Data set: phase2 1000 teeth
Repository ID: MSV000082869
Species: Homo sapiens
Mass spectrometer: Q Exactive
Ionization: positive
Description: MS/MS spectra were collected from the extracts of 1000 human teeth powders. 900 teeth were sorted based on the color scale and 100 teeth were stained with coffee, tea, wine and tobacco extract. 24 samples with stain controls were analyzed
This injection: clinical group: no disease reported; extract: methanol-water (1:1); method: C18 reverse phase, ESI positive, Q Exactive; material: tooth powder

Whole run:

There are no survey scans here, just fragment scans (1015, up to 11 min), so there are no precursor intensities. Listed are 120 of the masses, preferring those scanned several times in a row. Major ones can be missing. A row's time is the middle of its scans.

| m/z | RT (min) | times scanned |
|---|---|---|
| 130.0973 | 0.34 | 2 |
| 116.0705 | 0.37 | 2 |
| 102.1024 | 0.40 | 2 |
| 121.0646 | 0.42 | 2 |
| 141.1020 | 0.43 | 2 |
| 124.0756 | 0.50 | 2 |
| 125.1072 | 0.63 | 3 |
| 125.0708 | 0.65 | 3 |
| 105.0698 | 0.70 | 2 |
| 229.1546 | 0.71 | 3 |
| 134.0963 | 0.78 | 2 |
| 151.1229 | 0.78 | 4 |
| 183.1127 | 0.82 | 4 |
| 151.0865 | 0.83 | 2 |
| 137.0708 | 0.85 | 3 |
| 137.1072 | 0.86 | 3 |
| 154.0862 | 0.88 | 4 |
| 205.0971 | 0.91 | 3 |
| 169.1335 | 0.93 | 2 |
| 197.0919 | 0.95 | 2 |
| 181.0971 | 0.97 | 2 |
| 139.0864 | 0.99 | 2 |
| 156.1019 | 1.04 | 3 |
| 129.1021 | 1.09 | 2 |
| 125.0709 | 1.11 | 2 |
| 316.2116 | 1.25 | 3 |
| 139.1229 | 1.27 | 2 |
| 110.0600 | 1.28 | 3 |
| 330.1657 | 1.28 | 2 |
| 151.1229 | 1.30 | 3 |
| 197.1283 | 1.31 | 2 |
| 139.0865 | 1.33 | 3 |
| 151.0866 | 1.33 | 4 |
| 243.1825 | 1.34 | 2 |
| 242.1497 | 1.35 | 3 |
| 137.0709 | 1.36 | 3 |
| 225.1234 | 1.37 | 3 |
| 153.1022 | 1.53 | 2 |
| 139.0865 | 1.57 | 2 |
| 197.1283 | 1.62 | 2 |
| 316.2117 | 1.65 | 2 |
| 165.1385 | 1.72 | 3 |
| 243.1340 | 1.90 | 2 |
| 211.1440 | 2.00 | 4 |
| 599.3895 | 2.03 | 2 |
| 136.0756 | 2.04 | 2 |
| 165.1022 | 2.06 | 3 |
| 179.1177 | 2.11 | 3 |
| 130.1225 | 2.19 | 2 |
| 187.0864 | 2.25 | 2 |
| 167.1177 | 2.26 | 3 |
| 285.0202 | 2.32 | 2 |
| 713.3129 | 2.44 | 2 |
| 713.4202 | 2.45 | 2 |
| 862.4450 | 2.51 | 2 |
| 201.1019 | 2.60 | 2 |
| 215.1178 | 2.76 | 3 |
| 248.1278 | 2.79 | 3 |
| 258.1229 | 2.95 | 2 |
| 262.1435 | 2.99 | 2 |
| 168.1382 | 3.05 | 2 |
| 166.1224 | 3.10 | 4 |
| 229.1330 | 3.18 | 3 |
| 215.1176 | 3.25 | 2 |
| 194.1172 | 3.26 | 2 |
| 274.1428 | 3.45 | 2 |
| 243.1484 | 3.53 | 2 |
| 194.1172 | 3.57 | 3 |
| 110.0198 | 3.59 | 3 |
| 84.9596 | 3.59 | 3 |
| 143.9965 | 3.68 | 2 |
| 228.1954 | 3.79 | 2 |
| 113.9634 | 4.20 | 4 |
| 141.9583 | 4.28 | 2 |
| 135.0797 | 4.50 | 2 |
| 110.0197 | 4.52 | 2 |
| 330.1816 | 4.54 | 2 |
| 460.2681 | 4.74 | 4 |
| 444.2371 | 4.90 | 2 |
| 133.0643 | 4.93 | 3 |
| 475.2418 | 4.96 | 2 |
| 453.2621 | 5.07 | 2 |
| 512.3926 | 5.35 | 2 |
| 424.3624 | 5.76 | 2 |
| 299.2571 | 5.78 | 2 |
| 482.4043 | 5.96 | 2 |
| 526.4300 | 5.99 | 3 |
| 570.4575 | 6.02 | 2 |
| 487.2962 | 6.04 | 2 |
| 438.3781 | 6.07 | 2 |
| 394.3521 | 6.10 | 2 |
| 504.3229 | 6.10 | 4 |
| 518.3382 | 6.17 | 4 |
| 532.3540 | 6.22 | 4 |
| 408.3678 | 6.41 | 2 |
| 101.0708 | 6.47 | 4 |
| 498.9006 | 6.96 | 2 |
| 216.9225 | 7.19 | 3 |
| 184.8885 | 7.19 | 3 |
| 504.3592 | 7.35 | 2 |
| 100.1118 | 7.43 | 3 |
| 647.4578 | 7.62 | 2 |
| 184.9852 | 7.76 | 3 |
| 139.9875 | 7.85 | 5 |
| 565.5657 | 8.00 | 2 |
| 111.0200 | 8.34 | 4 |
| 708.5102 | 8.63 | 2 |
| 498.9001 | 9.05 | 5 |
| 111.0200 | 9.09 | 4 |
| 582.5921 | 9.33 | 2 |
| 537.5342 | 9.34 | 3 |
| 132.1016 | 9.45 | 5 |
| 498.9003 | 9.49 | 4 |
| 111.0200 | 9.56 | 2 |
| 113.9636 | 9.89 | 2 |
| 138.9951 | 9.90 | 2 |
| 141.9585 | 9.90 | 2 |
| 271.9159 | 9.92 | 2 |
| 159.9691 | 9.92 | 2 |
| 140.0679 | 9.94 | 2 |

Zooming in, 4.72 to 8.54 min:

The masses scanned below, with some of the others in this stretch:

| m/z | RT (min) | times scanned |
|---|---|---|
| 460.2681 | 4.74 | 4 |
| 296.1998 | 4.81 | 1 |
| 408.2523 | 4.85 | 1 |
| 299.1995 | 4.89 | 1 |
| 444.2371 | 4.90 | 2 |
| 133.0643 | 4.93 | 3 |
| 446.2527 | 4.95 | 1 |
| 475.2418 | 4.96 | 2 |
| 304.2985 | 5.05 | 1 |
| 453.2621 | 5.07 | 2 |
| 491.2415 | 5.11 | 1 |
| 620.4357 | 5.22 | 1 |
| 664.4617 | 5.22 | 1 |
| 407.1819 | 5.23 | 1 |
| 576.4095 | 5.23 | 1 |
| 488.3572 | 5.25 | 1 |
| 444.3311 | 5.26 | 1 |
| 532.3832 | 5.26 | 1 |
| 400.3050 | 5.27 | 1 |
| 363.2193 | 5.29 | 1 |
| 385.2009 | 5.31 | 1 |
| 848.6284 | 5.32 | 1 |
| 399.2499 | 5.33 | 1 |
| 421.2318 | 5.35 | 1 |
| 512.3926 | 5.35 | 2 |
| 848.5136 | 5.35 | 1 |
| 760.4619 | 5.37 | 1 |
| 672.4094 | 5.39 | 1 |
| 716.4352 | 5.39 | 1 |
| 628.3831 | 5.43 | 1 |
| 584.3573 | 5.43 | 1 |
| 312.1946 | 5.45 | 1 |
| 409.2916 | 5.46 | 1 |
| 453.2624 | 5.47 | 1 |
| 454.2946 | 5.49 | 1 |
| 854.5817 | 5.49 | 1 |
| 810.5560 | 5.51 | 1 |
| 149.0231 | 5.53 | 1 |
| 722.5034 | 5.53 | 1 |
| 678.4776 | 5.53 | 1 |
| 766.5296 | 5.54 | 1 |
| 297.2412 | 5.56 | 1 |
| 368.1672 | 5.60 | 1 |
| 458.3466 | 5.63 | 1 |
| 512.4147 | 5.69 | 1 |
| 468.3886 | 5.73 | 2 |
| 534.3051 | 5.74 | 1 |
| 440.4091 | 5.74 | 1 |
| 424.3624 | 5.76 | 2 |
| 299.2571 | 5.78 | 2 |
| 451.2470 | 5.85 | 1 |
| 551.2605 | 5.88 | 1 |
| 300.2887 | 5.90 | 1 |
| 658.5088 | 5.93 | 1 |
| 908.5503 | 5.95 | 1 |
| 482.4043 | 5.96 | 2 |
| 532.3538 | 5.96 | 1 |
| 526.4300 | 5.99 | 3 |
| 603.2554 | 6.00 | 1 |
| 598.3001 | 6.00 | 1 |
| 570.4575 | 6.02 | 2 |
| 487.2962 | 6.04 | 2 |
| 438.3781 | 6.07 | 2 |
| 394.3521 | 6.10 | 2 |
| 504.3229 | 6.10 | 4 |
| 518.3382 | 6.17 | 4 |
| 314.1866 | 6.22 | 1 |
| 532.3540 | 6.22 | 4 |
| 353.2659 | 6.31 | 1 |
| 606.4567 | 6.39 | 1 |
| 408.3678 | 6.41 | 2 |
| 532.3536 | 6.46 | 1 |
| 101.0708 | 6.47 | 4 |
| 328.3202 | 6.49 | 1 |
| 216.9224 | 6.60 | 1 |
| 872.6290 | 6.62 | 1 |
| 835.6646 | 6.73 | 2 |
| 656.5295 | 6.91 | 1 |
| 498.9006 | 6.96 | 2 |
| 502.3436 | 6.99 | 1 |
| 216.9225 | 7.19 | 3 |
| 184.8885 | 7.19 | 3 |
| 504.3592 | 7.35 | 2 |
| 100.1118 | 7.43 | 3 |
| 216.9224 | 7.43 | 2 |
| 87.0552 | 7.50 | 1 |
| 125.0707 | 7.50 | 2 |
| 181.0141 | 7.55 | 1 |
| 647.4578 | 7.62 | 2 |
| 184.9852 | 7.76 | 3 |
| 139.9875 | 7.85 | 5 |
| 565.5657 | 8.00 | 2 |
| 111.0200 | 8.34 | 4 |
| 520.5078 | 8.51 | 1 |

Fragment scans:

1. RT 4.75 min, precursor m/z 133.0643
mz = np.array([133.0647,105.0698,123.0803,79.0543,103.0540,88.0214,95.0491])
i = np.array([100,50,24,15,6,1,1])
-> The ion is C9H9O+. Likely class: Benzene and substituted derivatives.
Annotated peaks:
133.0647 precursor
105.0698 C8H9+ (loss of CO)
103.0540 C8H7+ (loss of CH2O)
79.0543 C6H7+ (loss of C3H2O)

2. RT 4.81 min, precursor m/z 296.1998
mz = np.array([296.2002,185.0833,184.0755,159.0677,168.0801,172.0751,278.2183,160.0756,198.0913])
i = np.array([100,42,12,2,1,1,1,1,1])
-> Level 4: C20H26NO+.
Annotated peaks:
296.2002 precursor
185.0833 C12H11NO+•
184.0755 C12H10NO+

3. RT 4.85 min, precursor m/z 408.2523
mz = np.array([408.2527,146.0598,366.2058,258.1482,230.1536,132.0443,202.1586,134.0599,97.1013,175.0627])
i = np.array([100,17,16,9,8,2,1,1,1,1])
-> The ion is C26H34NO3+.
Annotated peaks:
408.2527 precursor
366.2058 C23H28NO3+ (loss of C3H6)
258.1482 C16H20NO2+
230.1536 C15H20NO+
202.1586 C14H20N+
146.0598 C9H8NO+
134.0599 C8H8NO+
132.0443 C8H6NO+
97.1013 C7H13+

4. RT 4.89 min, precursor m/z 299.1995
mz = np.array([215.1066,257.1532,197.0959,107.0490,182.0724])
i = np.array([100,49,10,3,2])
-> Ion formula probably C20H27O2+.
Annotated peaks:
257.1532 C17H21O2+ (loss of C3H6)
215.1066 C14H15O2+ (loss of C6H12)
197.0959 C14H13O+

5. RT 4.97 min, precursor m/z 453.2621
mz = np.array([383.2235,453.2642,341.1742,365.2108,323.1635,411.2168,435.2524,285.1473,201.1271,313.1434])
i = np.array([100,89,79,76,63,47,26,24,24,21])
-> Precursor ion composition C28H37O5+; no structure assigned.
Annotated peaks:
453.2642 precursor
435.2524 C28H35O4+ (loss of H2O)
411.2168 C25H31O5+ (loss of C3H6)
383.2235 C24H31O4+ (loss of C4H6O)
365.2108 C24H29O3+ (loss of C4H8O2)
341.1742 C21H25O4+
323.1635 C21H23O3+
313.1434 C19H21O4+
285.1473 C18H21O3+
201.1271 C14H17O+

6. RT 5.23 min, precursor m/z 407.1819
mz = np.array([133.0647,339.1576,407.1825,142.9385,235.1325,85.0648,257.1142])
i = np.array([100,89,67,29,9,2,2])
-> Ion formula probably C23H28NaO5+. Another ion of the same compound would help confirm this.
Annotated peaks:
407.1825 precursor
235.1325 C14H19O3+
133.0647 C9H9O+

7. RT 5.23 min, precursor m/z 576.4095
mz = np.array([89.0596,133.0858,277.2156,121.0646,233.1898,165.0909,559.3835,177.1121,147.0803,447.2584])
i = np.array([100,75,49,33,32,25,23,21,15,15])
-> [M+NH4]+ of C30H54O9; best candidate, uncertain: Anapoe-X-114, CC(C)(C)CC(C)(C)c1ccc(OCCOCCOCCOCCOCCOCCOCCOCCO)cc1.
Ranked candidates for C30H54O9 [M+NH4]+:
Anapoe-X-114, CC(C)(C)CC(C)(C)c1ccc(OCCOCCOCCOCCOCCOCCOCCOCCO)cc1, p=53%
CCCCCCCCc1ccc(OCCOCCOCCOCCOCCOCCOCCOCCO)cc1, p=11%
something else, p=36%
Annotated peaks:
559.3835 C30H55O9+ (loss of NH3)
447.2584 C22H39O9+
277.2156 C18H29O2+
233.1898 C16H25O+
177.1121 C8H17O4+
165.0909 C10H13O2+
147.0803 C10H11O+
133.0858 C6H13O3+
121.0646 C8H9O+
89.0596 C4H9O2+

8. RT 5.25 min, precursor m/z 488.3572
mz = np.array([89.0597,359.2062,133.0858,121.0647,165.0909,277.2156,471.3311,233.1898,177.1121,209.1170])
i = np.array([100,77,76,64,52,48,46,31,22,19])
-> Likely CC(C)(C)CC(C)(C)c1ccc(OCCOCCOCCOCCOCCOCCO)cc1 (C26H46O7, [M+NH4]+). Likely class: Benzene and substituted derivatives.
Ranked candidates for C26H46O7 [M+NH4]+:
CC(C)(C)CC(C)(C)c1ccc(OCCOCCOCCOCCOCCOCCO)cc1, p=78%
something else, p=22%
Annotated peaks:
471.3311 C26H47O7+ (loss of NH3)
359.2062 C18H31O7+ from *c1ccc(OCCOCCOCCOCCOCCOCCO)cc1
233.1898 C16H25O+ from *CCOc1ccc(C(C)(C)CC(C)(C)C)cc1
209.1170 C12H17O3+
165.0909 C10H13O2+
121.0647 C8H9O+

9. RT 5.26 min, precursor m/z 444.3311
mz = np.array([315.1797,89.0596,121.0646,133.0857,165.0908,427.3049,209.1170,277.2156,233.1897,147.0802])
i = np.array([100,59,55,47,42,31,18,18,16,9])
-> Likely CC(C)(C)CC(C)(C)c1ccc(OCCOCCOCCOCCOCCO)cc1 (C24H42O6, [M+NH4]+). Likely class: Benzene and substituted derivatives.
Ranked candidates for C24H42O6 [M+NH4]+:
CC(C)(C)CC(C)(C)c1ccc(OCCOCCOCCOCCOCCO)cc1, p=77%
something else, p=23%
Annotated peaks:
427.3049 C24H43O6+ (loss of NH3)
315.1797 C16H27O6+ from *c1ccc(OCCOCCOCCOCCOCCO)cc1
233.1897 C16H25O+ from *CCOc1ccc(C(C)(C)CC(C)(C)C)cc1
209.1170 C12H17O3+
165.0908 C10H13O2+
147.0802 C10H11O+
121.0646 C8H9O+

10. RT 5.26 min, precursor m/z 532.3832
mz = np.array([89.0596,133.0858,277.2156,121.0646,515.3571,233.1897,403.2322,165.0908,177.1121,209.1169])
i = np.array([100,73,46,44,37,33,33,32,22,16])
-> Likely CC(C)(C)CC(C)(C)c1ccc(OCCOCCOCCOCCOCCOCCOCCO)cc1 (C28H50O8, [M+NH4]+). Likely class: Benzene and substituted derivatives.
Ranked candidates for C28H50O8 [M+NH4]+:
CC(C)(C)CC(C)(C)c1ccc(OCCOCCOCCOCCOCCOCCOCCO)cc1, p=78%
something else, p=22%
Annotated peaks:
515.3571 C28H51O8+ (loss of NH3)
403.2322 C20H35O8+ from *c1ccc(OCCOCCOCCOCCOCCOCCOCCO)cc1
277.2156 C18H29O2+ from *CCOCCOc1ccc(C(C)(C)CC(C)(C)C)cc1
233.1897 C16H25O+ from *CCOc1ccc(C(C)(C)CC(C)(C)C)cc1
209.1169 C12H17O3+
165.0908 C10H13O2+
121.0646 C8H9O+

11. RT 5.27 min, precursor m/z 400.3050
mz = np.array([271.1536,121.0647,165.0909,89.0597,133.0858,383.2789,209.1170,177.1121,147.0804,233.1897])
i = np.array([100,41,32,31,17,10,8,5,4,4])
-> Likely Triton X-45(n=4), CC(C)(C)CC(C)(C)c1ccc(OCCOCCOCCOCCO)cc1 (C22H38O5, [M+NH4]+). Likely class: Benzene and substituted derivatives.
Ranked candidates for C22H38O5 [M+NH4]+:
Triton X-45(n=4), CC(C)(C)CC(C)(C)c1ccc(OCCOCCOCCOCCO)cc1, p=79%
something else, p=21%
Annotated peaks:
383.2789 C22H39O5+ (loss of NH3)
271.1536 C14H23O5+ from *c1ccc(OCCOCCOCCOCCO)cc1
209.1170 C12H17O3+
165.0909 C10H13O2+
147.0804 C10H11O+
121.0647 C8H9O+

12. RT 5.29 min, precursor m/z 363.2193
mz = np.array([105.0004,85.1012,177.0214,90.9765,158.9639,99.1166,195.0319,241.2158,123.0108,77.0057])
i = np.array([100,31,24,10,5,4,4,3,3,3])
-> C18H35O5S+; most likely C18H34O5S as [M+H]+. No structure assigned. Likely class: Carboxylic acids and derivatives.
Ranked candidates for C18H34O5S [M+H]+:
CCCCCCCCCCCCOC(=O)CCS(=O)CCC(=O)O (in silico), p=12%
something else, p=88%
Annotated peaks:
177.0214 C6H9O4S+
105.0004 C3H5O2S+
85.1012 C6H13+

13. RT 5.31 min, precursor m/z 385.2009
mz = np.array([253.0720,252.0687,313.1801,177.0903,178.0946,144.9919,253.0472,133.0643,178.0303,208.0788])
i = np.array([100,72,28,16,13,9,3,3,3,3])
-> Appears at about the same time as scan 12, and together they fit one molecule, C18H34O5S, as [M+H]+ there and [M+Na]+ here. So this ion is probably C18H34NaO5S+.

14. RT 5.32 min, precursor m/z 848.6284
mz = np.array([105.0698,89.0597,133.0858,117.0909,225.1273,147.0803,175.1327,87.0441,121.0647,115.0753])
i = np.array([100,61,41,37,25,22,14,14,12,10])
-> [M+NH4]+ of C42H86O15; best candidate, uncertain: CC(O)COC(C)COC(C)COC(C)COC(C)COC(C)COC(C)COC(C)COC(C)COC(C)COC(C)COC(C)COC(C)COC(C)CO. Likely class: Organooxygen compounds. A better scan would help confirm this.
Ranked candidates for C42H86O15 [M+NH4]+:
CC(O)COC(C)COC(C)COC(C)COC(C)COC(C)COC(C)COC(C)COC(C)COC(C)COC(C)COC(C)COC(C)COC(C)CO, p=69%
OCCCOCCCOCCCOCCCOCCCOCCCOCCCOCCCOCCCOCCCOCCCOCCCOCCCOCCCO, p=4%
something else, p=27%
Annotated peaks:
225.1273 C16H17O+
175.1327 C9H19O3+
147.0803 C10H11O+
133.0858 C6H13O3+
121.0647 C8H9O+
117.0909 C6H13O2+
115.0753 C6H11O2+
105.0698 C8H9+
89.0597 C4H9O2+
87.0441 C4H7O2+

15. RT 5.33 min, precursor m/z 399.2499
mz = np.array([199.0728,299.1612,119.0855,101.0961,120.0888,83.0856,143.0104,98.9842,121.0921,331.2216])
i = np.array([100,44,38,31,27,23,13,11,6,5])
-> [M+H]+ of C18H39O7P. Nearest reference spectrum Tri(butoxyethyl)phosphate, CCCCOCCOP(=O)(OCCOCCCC)OCCOCCCC; the fit is partial, so an isomer is as likely. (Organic acids and derivatives / Organic phosphoric acids and derivatives).
Annotated peaks:
299.1612 C12H28O6P+
199.0728 C6H16O5P+
143.0104 C2H8O5P+
101.0961 C6H13O+
98.9842 H4O4P+
83.0856 C6H11+

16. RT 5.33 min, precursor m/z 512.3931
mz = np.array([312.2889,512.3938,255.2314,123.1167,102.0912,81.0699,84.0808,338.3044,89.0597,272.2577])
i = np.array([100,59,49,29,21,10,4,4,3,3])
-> C29H54NO6+; most likely C29H53NO6 as [M+H]+. No structure assigned.
Ranked candidates for C29H53NO6 [M+H]+:
CCCCCCCCCCCCCC(=O)OCCN1C(C)(C)CC(OC(=O)CCC(=O)O)CC1(C)C (in silico), p=17%
something else, p=83%
Annotated peaks:
512.3938 precursor
312.2889 C19H38NO2+
255.2314 C16H31O2+
123.1167 C9H15+
102.0912 C5H12NO+
84.0808 C5H10N+
81.0699 C6H9+

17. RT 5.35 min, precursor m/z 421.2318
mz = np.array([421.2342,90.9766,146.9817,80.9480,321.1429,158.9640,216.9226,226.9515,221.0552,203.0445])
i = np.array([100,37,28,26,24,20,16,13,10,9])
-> Appears at about the same time as scan 15, and together they fit one molecule, C18H39O7P, as [M+H]+ there and [M+Na]+ here. That would make the ion C18H39NaO7P+.

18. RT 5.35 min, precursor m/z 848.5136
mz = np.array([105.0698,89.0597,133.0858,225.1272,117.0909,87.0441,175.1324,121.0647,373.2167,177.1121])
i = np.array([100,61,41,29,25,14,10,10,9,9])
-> C46H74NO13+; most likely C46H70O13 as [M+NH4]+. No structure assigned.
Ranked candidates for C46H70O13 [M+NH4]+:
CC(OCCOCCOCCOCCOCCOCCOCCOCCOCCOCCOCCOCCOc1ccc(C(C)c2ccccc2)cc1)c1ccccc1 (in silico), p=11%
something else, p=89%
Annotated peaks:
373.2167 C26H29O2+
225.1272 C16H17O+
175.1324 C9H19O3+
121.0647 C8H9O+
117.0909 C6H13O2+
105.0698 C8H9+
87.0441 C4H7O2+

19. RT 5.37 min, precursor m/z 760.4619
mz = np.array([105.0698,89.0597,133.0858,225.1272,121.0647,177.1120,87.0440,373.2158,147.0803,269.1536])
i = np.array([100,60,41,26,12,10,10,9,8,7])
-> By mass alone: 105.0698 C8H9+, 89.0597 C4H9O2+, 87.0440 C4H7O2+. Commonly read as 89.0597 (polyethylene glycol unit), though other structures fit. No formula scored well. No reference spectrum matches.

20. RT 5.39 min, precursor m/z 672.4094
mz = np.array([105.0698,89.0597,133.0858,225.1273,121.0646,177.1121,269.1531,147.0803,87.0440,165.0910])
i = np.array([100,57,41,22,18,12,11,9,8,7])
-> Ion formula probably C33H63KNO10+. Another ion of the same compound would help confirm this.
Annotated peaks:
269.1531 C18H21O2+
225.1273 C16H17O+
177.1121 C8H17O4+
165.0910 C10H13O2+
147.0803 C10H11O+
133.0858 C6H13O3+
121.0646 C8H9O+
105.0698 C8H9+
89.0597 C4H9O2+
87.0440 C4H7O2+

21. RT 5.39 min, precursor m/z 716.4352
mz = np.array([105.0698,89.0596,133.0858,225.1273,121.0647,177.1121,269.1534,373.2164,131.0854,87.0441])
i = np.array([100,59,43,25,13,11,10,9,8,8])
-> Ion formula probably C40H62NO10+.
Annotated peaks:
373.2164 C26H29O2+
269.1534 C18H21O2+
225.1273 C16H17O+
131.0854 C10H11+
121.0647 C8H9O+
105.0698 C8H9+
87.0441 C4H7O2+

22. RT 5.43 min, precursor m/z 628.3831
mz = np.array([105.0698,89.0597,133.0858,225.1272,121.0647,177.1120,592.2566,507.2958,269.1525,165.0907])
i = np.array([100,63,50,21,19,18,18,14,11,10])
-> By mass alone: 105.0698 C8H9+, 89.0597 C4H9O2+. Commonly read as 89.0597 (polyethylene glycol unit), though other structures fit. Ranked ion formulas (unconfirmed): C36H54NO8+ 0.45. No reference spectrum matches.

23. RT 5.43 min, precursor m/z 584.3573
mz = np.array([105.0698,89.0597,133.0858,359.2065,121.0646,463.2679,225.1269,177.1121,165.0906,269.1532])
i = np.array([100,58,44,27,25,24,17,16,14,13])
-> Ranked ion formulas (unconfirmed): C34H50NO7+ 0.81. If C34H50NO7+: fragment formulas: 463.2679 C26H39O7+, 359.2065 C18H31O7+, 269.1532 C18H21O2+, 225.1269 C16H17O+, 165.0906 C10H13O2+, 121.0646 C8H9O+, 105.0698 C8H9+. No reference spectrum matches.

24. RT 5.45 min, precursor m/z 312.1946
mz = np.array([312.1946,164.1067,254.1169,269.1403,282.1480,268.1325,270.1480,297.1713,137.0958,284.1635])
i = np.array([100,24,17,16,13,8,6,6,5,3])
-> Tentatively CC1=CC(=O)C(C(C)C)=CC1=Nc1cc(C(C)C)c(O)cc1C or a related isomer (C20H25NO2, [M+H]+).
Ranked candidates for C20H25NO2 [M+H]+:
CC1=CC(=O)C(C(C)C)=CC1=Nc1cc(C(C)C)c(O)cc1C, p=41%
something else, p=59%
Annotated peaks:
312.1946 precursor
297.1713 C19H23NO2+•
284.1635 C18H22NO2+ (loss of C2H4)
282.1480 C18H20NO2+ (loss of C2H6)
270.1480 C17H20NO2+ (loss of C3H6)
269.1403 C17H19NO2+•
268.1325 C17H18NO2+ (loss of C3H8)
254.1169 C16H16NO2+ (loss of C4H10)
164.1067 C10H14NO+
137.0958 C9H13O+

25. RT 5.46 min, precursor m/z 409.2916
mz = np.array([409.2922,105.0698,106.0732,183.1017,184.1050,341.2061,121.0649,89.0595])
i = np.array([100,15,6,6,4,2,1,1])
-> By mass alone: 121.0649 C8H9O+, 105.0698 C8H9+, 89.0595 C4H9O2+. No formula scored well. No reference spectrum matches.

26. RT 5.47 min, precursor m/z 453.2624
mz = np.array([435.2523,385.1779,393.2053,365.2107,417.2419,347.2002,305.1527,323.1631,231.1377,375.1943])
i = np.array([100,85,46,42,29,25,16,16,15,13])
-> The ion is C28H37O5+.
Annotated peaks:
435.2523 C28H35O4+ (loss of H2O)
417.2419 C28H33O3+ (loss of 2 H2O)
393.2053 C25H29O4+ (loss of C3H8O)
375.1943 C25H27O3+
365.2107 C24H29O3+ (loss of C4H8O2)
347.2002 C24H27O2+
323.1631 C21H23O3+
305.1527 C21H21O2+
231.1377 C15H19O2+

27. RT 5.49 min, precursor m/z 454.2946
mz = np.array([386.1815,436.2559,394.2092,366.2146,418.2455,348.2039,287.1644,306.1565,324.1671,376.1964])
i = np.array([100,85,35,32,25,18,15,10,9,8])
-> The ion is C28H40NO4+. A better scan would help confirm this. Much of the strong signal is not assigned to this ion.

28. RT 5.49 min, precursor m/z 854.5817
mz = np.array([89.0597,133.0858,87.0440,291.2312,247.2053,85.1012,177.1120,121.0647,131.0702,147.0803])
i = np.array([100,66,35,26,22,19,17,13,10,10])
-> Tentatively CCCCCCCCCc1ccc(OCCOCCOCCOCCOCCOCCOCCOCCOCCOCCOCCOCCOCCOCCO)cc1 or a related isomer (C43H80O15, [M+NH4]+). Likely class: Phenol ethers.
Ranked candidates for C43H80O15 [M+NH4]+:
CCCCCCCCCc1ccc(OCCOCCOCCOCCOCCOCCOCCOCCOCCOCCOCCOCCOCCOCCO)cc1, p=33%
CCC(C)CCC(CC)c1ccc(OCCOCCOCCOCCOCCOCCOCCOCCOCCOCCOCCOCCOCCOCCO)cc1, p=6%
CCCCCCC(C)(C)c1ccc(OCCOCCOCCOCCOCCOCCOCCOCCOCCOCCOCCOCCOCCOCCO)cc1, p=4%
something else, p=57%
Annotated peaks:
291.2312 C19H31O2+
247.2053 C17H27O+
177.1120 C8H17O4+
147.0803 C10H11O+
133.0858 C6H13O3+
131.0702 C6H11O3+
121.0647 C8H9O+
89.0597 C4H9O2+
87.0440 C4H7O2+
85.1012 C6H13+

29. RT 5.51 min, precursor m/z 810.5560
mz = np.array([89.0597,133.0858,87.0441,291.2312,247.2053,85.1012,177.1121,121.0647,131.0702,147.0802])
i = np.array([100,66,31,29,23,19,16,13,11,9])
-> Tentatively CCCCCCCCCc1ccc(OCCOCCOCCOCCOCCOCCOCCOCCOCCOCCOCCOCCOCCO)cc1 or a related isomer (C41H76O14, [M+NH4]+). Likely class: Phenol ethers.
Ranked candidates for C41H76O14 [M+NH4]+:
CCCCCCCCCc1ccc(OCCOCCOCCOCCOCCOCCOCCOCCOCCOCCOCCOCCOCCO)cc1, p=23%
CCCCCCC(C)(C)c1ccc(OCCOCCOCCOCCOCCOCCOCCOCCOCCOCCOCCOCCOCCO)cc1, p=5%
CCC(C)CCC(CC)c1ccc(OCCOCCOCCOCCOCCOCCOCCOCCOCCOCCOCCOCCOCCO)cc1, p=5%
CCCCCC(C)(CC)c1ccc(OCCOCCOCCOCCOCCOCCOCCOCCOCCOCCOCCOCCOCCO)cc1, p=3%
something else, p=64%
Annotated peaks:
291.2312 C19H31O2+
247.2053 C17H27O+
177.1121 C8H17O4+
147.0802 C10H11O+
133.0858 C6H13O3+
131.0702 C6H11O3+
121.0647 C8H9O+
89.0597 C4H9O2+
87.0441 C4H7O2+
85.1012 C6H13+

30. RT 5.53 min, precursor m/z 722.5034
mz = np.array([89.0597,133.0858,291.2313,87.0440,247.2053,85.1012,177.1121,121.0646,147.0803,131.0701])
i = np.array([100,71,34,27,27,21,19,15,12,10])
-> Tentatively CCCCCCCCCc1ccc(OCCOCCOCCOCCOCCOCCOCCOCCOCCOCCOCCO)cc1 or a related isomer (C37H68O12, [M+NH4]+). Likely class: Phenol ethers.
Ranked candidates for C37H68O12 [M+NH4]+:
CCCCCCCCCc1ccc(OCCOCCOCCOCCOCCOCCOCCOCCOCCOCCOCCO)cc1, p=37%
CCCCCCC(C)(C)c1ccc(OCCOCCOCCOCCOCCOCCOCCOCCOCCOCCOCCO)cc1, p=11%
CCC(C)CCC(CC)c1ccc(OCCOCCOCCOCCOCCOCCOCCOCCOCCOCCOCCO)cc1, p=6%
something else, p=46%
Annotated peaks:
291.2313 C19H31O2+
247.2053 C17H27O+
177.1121 C8H17O4+
147.0803 C10H11O+
133.0858 C6H13O3+
131.0701 C6H11O3+
121.0646 C8H9O+
89.0597 C4H9O2+
87.0440 C4H7O2+
85.1012 C6H13+

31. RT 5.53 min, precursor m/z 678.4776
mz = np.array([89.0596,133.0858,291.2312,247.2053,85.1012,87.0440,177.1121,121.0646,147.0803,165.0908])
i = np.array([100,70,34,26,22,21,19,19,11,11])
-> Tentatively CCCCCCCCCc1ccc(OCCOCCOCCOCCOCCOCCOCCOCCOCCOCCO)cc1 or a related isomer (C35H64O11, [M+NH4]+). Likely class: Phenol ethers.
Ranked candidates for C35H64O11 [M+NH4]+:
CCCCCCCCCc1ccc(OCCOCCOCCOCCOCCOCCOCCOCCOCCOCCO)cc1, p=18%
CCCCCCC(C)(C)c1ccc(OCCOCCOCCOCCOCCOCCOCCOCCOCCOCCO)cc1, p=14%
CC(C)CC(C)CC(C)c1ccc(OCCOCCOCCOCCOCCOCCOCCOCCOCCOCCO)cc1, p=6%
something else, p=62%
Annotated peaks:
291.2312 C19H31O2+
247.2053 C17H27O+
177.1121 C8H17O4+
165.0908 C10H13O2+
147.0803 C10H11O+
133.0858 C6H13O3+
121.0646 C8H9O+
89.0596 C4H9O2+
87.0440 C4H7O2+
85.1012 C6H13+

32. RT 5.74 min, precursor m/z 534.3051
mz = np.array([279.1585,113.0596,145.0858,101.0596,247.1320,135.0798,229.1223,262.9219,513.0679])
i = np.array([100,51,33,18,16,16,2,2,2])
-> C29H44NO8+; most likely C29H40O8 as [M+NH4]+. No structure assigned. Likely class: Benzene and substituted derivatives.
Annotated peaks:
279.1585 C16H23O4+
247.1320 C15H19O3+
145.0858 C7H13O3+
135.0798 C9H11O+
113.0596 C6H9O2+
101.0596 C5H9O2+

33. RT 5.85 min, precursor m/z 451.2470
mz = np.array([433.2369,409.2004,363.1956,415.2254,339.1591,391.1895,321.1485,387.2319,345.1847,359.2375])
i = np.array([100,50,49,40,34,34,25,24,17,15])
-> The ion is C28H35O5+.
Annotated peaks:
433.2369 C28H33O4+ (loss of H2O)
415.2254 C28H31O3+ (loss of 2 H2O)
409.2004 C25H29O5+ (loss of C3H6)
391.1895 C25H27O4+ (loss of C3H8O)
387.2319 C27H31O2+ (loss of CH2O2 + H2O)
363.1956 C24H27O3+ (loss of C4H8O2)
359.2375 C26H31O+ (loss of C2H4O4)
345.1847 C24H25O2+
339.1591 C21H23O4+
321.1485 C21H21O3+

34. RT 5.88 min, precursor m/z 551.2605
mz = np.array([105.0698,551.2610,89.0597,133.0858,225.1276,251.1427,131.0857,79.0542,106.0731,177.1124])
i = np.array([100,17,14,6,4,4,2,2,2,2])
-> By mass alone: 105.0698 C8H9+, 89.0597 C4H9O2+. Ranked ion formulas (unconfirmed): C30H40NaO8+ 0.21. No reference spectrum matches.

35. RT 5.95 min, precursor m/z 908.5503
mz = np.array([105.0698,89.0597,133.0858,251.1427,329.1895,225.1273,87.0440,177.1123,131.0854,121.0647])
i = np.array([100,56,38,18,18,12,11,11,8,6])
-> By mass alone: 131.0854 C10H11+, 105.0698 C8H9+, 89.0597 C4H9O2+, 87.0440 C4H7O2+. Commonly read as 89.0597 (polyethylene glycol unit), though other structures fit. No formula scored well. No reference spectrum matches.

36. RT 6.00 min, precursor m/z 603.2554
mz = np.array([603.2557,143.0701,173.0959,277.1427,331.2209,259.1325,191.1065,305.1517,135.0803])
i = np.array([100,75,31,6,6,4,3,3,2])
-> Likely C=C(C)C(=O)OCC(O)COc1ccc(C(C)(C)c2ccc(OCC(COC(=O)C(=C)C)OC(=O)C(=C)C)cc2)cc1 (C33H40O9, [M+Na]+).
Ranked candidates for C33H40O9 [M+Na]+:
C=C(C)C(=O)OCC(O)COc1ccc(C(C)(C)c2ccc(OCC(COC(=O)C(=C)C)OC(=O)C(=C)C)cc2)cc1, p=72%
something else, p=28%
Annotated peaks:
603.2557 precursor
277.1427 C16H21O4+ from *C(C)(C)c1ccc(OCC(O)COC(=O)C(=C)C)cc1
259.1325 C16H19O3+
191.1065 C12H15O2+
173.0959 C12H13O+
143.0701 C7H11O3+ from *CC(O)COC(=O)C(=C)C

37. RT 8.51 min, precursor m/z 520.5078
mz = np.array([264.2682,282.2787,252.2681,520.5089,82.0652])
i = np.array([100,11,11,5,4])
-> Lipid: Cer 18:1;O2/16:0 (C34H67NO3, [M+H-H2O]+).
Annotated peaks:
520.5089 precursor
282.2787 C18H36NO+
264.2682 C18H34N+
252.2681 C17H34N+
82.0652 C5H8N+

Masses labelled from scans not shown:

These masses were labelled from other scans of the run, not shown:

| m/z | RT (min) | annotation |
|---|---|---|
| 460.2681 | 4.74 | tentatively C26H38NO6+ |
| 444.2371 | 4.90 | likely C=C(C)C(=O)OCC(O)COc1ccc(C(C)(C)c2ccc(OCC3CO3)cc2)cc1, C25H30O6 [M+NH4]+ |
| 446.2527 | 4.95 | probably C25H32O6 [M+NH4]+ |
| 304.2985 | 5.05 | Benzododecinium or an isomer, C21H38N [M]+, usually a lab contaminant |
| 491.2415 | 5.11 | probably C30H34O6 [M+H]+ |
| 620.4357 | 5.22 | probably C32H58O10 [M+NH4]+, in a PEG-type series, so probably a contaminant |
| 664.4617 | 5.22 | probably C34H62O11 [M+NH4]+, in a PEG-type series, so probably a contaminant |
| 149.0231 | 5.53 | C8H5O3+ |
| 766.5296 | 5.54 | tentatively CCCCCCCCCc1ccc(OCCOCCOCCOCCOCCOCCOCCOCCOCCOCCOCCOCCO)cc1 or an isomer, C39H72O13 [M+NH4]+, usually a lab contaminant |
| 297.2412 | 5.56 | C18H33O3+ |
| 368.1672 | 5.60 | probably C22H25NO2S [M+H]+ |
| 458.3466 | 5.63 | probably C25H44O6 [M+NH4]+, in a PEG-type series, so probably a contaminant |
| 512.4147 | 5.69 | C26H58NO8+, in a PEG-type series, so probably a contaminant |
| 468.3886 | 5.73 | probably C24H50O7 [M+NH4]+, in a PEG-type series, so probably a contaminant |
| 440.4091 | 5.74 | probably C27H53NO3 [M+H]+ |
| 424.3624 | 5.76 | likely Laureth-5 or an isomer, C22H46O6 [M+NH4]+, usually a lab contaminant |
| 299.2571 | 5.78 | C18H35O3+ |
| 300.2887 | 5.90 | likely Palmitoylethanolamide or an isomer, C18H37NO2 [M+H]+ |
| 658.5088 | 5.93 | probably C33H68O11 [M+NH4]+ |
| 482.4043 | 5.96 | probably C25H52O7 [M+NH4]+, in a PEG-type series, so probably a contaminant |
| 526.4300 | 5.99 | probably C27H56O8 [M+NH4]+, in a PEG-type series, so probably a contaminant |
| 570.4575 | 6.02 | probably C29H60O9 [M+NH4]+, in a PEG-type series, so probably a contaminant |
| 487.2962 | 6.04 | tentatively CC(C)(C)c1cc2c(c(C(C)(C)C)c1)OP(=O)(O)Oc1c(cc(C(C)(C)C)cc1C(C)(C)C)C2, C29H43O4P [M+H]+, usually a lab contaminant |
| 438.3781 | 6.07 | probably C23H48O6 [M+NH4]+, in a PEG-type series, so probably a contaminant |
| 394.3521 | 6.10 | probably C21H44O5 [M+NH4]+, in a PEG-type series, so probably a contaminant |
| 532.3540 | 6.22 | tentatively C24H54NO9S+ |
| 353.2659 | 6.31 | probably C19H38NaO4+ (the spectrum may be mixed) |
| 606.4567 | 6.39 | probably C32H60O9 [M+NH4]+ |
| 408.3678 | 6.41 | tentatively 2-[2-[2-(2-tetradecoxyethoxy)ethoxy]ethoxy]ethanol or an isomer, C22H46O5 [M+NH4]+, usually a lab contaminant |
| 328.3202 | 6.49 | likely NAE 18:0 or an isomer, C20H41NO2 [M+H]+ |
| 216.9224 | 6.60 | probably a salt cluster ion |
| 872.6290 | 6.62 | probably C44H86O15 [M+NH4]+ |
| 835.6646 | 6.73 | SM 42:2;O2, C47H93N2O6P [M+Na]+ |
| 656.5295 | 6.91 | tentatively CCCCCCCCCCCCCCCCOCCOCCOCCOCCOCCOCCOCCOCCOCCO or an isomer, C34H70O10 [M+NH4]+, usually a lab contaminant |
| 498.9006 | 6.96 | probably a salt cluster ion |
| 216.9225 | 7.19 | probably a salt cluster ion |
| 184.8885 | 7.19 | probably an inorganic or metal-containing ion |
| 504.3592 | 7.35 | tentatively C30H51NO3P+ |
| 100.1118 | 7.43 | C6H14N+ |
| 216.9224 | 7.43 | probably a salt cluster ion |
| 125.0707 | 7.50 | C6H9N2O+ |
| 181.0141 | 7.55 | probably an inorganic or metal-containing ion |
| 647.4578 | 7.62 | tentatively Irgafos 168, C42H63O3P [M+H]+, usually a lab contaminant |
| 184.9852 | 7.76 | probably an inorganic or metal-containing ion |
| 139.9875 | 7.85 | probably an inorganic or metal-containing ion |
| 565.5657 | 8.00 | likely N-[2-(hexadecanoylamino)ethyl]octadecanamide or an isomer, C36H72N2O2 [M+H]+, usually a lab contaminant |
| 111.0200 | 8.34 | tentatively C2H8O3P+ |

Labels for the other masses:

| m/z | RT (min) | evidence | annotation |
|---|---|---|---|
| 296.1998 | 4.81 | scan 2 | C20H26NO+ |
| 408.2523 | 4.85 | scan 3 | C26H34NO3+ |
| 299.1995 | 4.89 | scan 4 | tentatively C20H27O2+ |
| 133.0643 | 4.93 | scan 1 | C9H9O+ |
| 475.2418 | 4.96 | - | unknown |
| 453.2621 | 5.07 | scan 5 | C28H37O5+ |
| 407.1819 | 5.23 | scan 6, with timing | tentatively C23H28NaO5+, though it may just be [M+2Na-H]+ of the molecule that gives 363.2193 (C18H34O5S) |
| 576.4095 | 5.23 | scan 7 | tentatively Anapoe-X-114, C30H54O9 [M+NH4]+, usually a lab contaminant |
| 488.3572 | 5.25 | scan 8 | likely CC(C)(C)CC(C)(C)c1ccc(OCCOCCOCCOCCOCCOCCO)cc1, C26H46O7 [M+NH4]+, usually a lab contaminant |
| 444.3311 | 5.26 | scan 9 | likely CC(C)(C)CC(C)(C)c1ccc(OCCOCCOCCOCCOCCO)cc1, C24H42O6 [M+NH4]+, usually a lab contaminant |
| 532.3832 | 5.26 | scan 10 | likely CC(C)(C)CC(C)(C)c1ccc(OCCOCCOCCOCCOCCOCCOCCO)cc1, C28H50O8 [M+NH4]+, usually a lab contaminant |
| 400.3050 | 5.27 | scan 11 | likely Triton X-45(n=4), C22H38O5 [M+NH4]+, usually a lab contaminant |
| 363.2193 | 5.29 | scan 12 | probably C18H34O5S [M+H]+ |
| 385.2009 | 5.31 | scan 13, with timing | probably [M+Na]+ of the molecule that gives 363.2193 (C18H34O5S) |
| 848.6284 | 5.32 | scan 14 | tentatively CC(O)COC(C)COC(C)COC(C)COC(C)COC(C)COC(C)COC(C)COC(C)COC(C)COC(C)COC(C)COC(C)COC(C)CO, C42H86O15 [M+NH4]+, usually a lab contaminant |
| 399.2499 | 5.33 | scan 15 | tentatively Tri(butoxyethyl)phosphate or an isomer, C18H39O7P [M+H]+, usually a lab contaminant |
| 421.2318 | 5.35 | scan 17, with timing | probably [M+Na]+ of the molecule that gives 399.2499 (tentatively Tri(butoxyethyl)phosphate or an isomer), usually a lab contaminant |
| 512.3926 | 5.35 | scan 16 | probably C29H53NO6 [M+H]+ |
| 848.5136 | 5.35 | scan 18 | probably C46H70O13 [M+NH4]+ |
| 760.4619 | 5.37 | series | likely a PEG-type polymer or detergent, in a series with steps of C2H4O |
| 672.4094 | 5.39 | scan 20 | tentatively C33H63KNO10+, in a PEG-type series, so probably a contaminant |
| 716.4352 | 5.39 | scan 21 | tentatively C40H62NO10+, in a PEG-type series, so probably a contaminant |
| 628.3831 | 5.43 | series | likely a PEG-type polymer or detergent, in a series with steps of C2H4O |
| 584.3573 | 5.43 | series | likely a PEG-type polymer or detergent, in a series with steps of C2H4O |
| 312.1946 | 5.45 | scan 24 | tentatively CC1=CC(=O)C(C(C)C)=CC1=Nc1cc(C(C)C)c(O)cc1C or an isomer, C20H25NO2 [M+H]+ |
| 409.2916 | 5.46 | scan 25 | unknown |
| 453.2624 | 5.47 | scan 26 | C28H37O5+ |
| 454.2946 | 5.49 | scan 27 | probably C28H40NO4+ (the spectrum may be mixed) |
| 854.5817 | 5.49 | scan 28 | tentatively CCCCCCCCCc1ccc(OCCOCCOCCOCCOCCOCCOCCOCCOCCOCCOCCOCCOCCOCCO)cc1 or an isomer, C43H80O15 [M+NH4]+, usually a lab contaminant |
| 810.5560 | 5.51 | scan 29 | tentatively CCCCCCCCCc1ccc(OCCOCCOCCOCCOCCOCCOCCOCCOCCOCCOCCOCCOCCO)cc1 or an isomer, C41H76O14 [M+NH4]+, usually a lab contaminant |
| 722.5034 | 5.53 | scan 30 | tentatively CCCCCCCCCc1ccc(OCCOCCOCCOCCOCCOCCOCCOCCOCCOCCOCCO)cc1 or an isomer, C37H68O12 [M+NH4]+, usually a lab contaminant |
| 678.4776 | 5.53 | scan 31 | tentatively CCCCCCCCCc1ccc(OCCOCCOCCOCCOCCOCCOCCOCCOCCOCCO)cc1 or an isomer, C35H64O11 [M+NH4]+, usually a lab contaminant |
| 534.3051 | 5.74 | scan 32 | probably C29H40O8 [M+NH4]+ |
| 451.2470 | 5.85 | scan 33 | C28H35O5+ |
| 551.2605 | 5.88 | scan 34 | unknown |
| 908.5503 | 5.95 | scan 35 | unknown |
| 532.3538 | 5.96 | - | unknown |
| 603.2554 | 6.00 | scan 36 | likely C=C(C)C(=O)OCC(O)COc1ccc(C(C)(C)c2ccc(OCC(COC(=O)C(=C)C)OC(=O)C(=C)C)cc2)cc1, C33H40O9 [M+Na]+ |
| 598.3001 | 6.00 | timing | probably [M+NH4]+ of the molecule that gives 603.2554 (C33H40O9) |
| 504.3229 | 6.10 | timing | probably [M+NH4]+ of the molecule that gives 487.2962 (C29H43O4P), usually a lab contaminant |
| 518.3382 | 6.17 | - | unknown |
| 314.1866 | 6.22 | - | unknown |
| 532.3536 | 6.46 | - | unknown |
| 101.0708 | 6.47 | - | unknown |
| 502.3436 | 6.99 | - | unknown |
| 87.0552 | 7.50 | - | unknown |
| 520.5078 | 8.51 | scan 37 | Cer 18:1;O2/16:0, C34H67NO3 [M+H-H2O]+ |

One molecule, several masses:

- At 5.29 min, 2 masses probably come from one molecule, C18H34O5S: 363.2193 [M+H]+ and 385.2009 [M+Na]+.
- At 5.33 min, 2 masses probably come from one molecule, tentatively Tri(butoxyethyl)phosphate or an isomer (C18H39O7P), usually a lab contaminant: 399.2499 [M+H]+ and 421.2318 [M+Na]+.
- At 6.00 min, 2 masses probably come from one molecule, likely C=C(C)C(=O)OCC(O)COc1ccc(C(C)(C)c2ccc(OCC(COC(=O)C(=C)C)OC(=O)C(=C)C)cc2)cc1 (C33H40O9): 603.2554 [M+Na]+ and 598.3001 [M+NH4]+.
- At 6.04 min, 2 masses probably come from one molecule, tentatively CC(C)(C)c1cc2c(c(C(C)(C)C)c1)OP(=O)(O)Oc1c(cc(C(C)(C)C)cc1C(C)(C)C)C2 (C29H43O4P), usually a lab contaminant: 487.2962 [M+H]+ and 504.3229 [M+NH4]+.